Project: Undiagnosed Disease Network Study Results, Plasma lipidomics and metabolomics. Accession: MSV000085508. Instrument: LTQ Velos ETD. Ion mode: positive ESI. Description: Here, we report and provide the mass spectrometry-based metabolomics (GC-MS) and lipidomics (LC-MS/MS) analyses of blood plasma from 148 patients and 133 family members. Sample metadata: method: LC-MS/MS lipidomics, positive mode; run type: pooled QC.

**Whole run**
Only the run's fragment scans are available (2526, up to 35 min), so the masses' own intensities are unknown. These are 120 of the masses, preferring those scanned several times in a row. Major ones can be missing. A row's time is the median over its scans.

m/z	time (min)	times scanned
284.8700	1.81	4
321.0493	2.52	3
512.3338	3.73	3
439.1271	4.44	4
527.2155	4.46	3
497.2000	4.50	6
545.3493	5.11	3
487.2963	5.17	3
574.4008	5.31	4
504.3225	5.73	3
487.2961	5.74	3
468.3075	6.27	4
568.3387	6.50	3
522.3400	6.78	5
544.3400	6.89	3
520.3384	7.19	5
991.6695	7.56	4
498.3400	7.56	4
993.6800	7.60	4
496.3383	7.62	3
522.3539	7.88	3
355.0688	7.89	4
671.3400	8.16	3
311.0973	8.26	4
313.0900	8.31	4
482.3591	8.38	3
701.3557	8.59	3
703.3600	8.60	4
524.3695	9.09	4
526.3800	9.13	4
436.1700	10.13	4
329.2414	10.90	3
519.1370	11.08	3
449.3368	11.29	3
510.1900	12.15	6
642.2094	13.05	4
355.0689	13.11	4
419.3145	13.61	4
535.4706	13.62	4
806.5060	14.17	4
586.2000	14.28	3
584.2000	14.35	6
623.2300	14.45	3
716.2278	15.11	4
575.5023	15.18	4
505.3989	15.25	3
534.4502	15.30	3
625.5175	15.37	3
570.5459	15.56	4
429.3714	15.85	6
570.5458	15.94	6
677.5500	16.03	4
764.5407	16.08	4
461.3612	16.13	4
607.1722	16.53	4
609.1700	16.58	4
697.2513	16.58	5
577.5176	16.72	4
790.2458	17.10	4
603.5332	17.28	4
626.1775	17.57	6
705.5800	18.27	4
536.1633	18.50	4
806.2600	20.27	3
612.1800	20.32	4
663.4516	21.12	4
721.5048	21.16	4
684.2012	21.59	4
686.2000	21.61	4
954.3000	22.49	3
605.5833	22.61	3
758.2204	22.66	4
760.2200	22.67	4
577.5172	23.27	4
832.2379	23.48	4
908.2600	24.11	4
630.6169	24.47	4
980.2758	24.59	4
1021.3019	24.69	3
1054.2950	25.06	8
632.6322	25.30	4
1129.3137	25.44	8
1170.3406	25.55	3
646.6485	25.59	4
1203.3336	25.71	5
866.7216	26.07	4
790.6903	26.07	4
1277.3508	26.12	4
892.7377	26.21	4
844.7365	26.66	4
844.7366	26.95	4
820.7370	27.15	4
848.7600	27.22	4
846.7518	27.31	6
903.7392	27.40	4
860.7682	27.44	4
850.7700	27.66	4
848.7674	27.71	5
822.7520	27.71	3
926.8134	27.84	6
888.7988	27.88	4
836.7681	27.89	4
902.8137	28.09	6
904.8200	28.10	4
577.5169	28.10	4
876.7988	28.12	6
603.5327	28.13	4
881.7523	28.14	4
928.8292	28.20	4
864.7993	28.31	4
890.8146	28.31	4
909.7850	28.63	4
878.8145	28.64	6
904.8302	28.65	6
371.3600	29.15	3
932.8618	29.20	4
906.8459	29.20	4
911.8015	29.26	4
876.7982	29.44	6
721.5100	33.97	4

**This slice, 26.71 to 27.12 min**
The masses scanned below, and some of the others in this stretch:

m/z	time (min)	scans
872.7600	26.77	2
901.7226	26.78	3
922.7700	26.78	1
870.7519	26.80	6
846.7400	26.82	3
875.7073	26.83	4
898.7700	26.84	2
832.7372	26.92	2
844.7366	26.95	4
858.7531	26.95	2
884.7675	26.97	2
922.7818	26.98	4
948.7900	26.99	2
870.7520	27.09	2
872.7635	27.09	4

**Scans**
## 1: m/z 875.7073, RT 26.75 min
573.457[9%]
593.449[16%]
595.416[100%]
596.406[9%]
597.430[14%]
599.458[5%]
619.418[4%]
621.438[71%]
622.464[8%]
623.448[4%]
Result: Composition C55H96NaO6+; not identified further. A better scan would help confirm this. Much of the strong signal is not assigned to this ion.

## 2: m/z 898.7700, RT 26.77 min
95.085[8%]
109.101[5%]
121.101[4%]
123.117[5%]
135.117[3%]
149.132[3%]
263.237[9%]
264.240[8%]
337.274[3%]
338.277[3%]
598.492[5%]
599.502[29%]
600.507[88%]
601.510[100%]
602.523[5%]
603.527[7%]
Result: Fragments with one fitting formula: 109.101 C8H13+, 95.085 C7H11+.

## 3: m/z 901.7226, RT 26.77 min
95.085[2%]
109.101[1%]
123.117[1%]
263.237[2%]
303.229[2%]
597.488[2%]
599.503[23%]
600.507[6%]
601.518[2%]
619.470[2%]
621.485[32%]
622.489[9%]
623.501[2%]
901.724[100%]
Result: Best ion formula, uncertain: C57H98NaO6+.
Peaks: 95.085 = C7H11+; 109.101 = C8H13+; 263.237 = C18H31O+; 303.229 = C18H32NaO2+; 597.488 = C39H65O4+; 599.503 = C39H67O4+; 601.518 = C39H69O4+; 901.724 = precursor

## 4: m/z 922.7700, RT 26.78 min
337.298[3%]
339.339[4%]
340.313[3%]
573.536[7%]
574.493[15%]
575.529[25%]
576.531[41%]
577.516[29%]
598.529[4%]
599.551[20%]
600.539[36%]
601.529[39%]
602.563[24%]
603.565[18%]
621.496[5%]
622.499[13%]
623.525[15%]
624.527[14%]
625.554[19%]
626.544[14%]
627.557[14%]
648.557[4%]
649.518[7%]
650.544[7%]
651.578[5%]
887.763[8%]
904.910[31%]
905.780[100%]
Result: Best ion formula, uncertain: C59H102NO6+. The selected precursor is its M+2 isotope peak.

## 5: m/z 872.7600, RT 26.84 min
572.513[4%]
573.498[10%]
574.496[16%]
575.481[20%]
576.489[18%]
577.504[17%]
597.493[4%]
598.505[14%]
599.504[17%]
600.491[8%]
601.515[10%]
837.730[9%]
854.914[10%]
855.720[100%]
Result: Best ion formula, uncertain: C55H100NO6+. The selected precursor is its M+2 isotope peak.

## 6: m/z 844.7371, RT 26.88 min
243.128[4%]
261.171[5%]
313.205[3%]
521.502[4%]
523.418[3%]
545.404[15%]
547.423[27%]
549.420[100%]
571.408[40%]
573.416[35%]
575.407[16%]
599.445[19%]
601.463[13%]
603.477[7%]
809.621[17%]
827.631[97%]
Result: Composition C53H98NO6+; not identified further. A better scan would help confirm this. Much of the strong signal is not assigned to this ion.

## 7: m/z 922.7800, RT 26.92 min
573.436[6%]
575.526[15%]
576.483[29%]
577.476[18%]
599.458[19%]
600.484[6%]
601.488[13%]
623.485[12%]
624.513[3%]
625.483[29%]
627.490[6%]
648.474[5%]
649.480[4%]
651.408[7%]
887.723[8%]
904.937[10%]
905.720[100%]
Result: Best ion formula, uncertain: C59H104NO6+. A better scan would help confirm this. Much of the strong signal is not assigned to this ion.

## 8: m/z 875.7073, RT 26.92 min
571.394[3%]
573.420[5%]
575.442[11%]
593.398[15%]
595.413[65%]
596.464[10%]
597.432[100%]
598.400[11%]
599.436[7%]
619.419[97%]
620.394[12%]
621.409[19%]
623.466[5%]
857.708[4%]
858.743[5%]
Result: Composition C55H96NaO6+; not identified further. A better scan would help confirm this. Much of the strong signal is not assigned to this ion.

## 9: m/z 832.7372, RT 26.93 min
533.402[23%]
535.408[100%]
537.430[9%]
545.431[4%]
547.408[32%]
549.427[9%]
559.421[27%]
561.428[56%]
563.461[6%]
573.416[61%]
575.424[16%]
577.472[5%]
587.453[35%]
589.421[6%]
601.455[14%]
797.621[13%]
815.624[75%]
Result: Composition C52H98NO6+; not identified further. A better scan would help confirm this. Much of the strong signal is not assigned to this ion.

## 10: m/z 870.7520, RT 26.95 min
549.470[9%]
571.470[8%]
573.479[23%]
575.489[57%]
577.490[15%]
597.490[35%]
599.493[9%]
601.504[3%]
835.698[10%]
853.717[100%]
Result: Composition C55H100NO6+; not identified further.

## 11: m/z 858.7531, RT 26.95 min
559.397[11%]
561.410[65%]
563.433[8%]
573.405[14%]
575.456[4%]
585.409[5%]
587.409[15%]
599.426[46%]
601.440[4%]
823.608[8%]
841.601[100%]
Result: Composition C54H100NO6+; not identified further. A better scan would help confirm this. Much of the strong signal is not assigned to this ion.

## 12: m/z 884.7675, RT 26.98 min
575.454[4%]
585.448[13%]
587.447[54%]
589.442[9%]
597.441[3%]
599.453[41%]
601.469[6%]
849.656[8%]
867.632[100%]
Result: Best ion formula, uncertain: C56H102NO6+. A better scan would help confirm this. Much of the strong signal is not assigned to this ion.

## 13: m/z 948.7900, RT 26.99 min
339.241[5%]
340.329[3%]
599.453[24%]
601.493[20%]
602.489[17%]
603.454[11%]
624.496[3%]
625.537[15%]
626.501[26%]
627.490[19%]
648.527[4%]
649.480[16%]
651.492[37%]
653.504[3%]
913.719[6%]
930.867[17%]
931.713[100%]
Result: Composition C61H104NO6+; not identified further. The selected precursor is its M+2 isotope peak.

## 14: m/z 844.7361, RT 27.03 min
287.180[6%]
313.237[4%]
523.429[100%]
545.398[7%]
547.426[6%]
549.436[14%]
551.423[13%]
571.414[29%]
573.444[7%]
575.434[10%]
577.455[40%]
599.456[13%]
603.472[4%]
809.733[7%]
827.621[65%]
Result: Composition C53H98NO6+; not identified further. A better scan would help confirm this. Much of the strong signal is not assigned to this ion.

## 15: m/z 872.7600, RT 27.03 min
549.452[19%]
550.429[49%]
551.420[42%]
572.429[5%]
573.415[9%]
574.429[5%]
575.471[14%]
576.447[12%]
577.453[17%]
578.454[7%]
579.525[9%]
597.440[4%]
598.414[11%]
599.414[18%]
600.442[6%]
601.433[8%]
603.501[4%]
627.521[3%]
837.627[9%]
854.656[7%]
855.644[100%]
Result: Best ion formula, uncertain: C55H100NO6+. The selected precursor is its M+2 isotope peak.

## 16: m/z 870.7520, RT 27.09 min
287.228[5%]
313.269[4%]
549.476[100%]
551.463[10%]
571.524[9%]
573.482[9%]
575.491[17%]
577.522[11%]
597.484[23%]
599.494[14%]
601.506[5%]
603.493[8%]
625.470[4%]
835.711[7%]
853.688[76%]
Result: Best ion formula, uncertain: C55H100NO6+. A better scan would help confirm this.
Peaks: 549.476 = C34H63NO4+•; 575.491 = C36H65NO4+•; 577.522 = C40H67NO+•

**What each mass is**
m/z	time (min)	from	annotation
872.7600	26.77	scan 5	perhaps an isotope peak of C55H100NO6+
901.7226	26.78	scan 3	tentatively C57H98NaO6+
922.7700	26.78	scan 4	perhaps an isotope peak of C59H102NO6+
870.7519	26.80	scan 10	probably C55H100NO6+
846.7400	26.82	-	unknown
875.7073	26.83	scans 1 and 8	probably C55H96NaO6+ (the spectrum may be mixed)
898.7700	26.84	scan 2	unknown
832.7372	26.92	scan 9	probably C52H98NO6+ (the spectrum may be mixed)
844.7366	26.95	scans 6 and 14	probably C53H98NO6+ (the spectrum may be mixed)
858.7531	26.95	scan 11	probably C54H100NO6+ (the spectrum may be mixed)
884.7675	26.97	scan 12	tentatively C56H102NO6+ (the spectrum may be mixed)
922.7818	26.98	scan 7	tentatively C59H104NO6+ (the spectrum may be mixed)
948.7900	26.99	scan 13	perhaps an isotope peak of C61H104NO6+
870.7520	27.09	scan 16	tentatively C55H100NO6+
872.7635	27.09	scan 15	perhaps an isotope peak of C55H100NO6+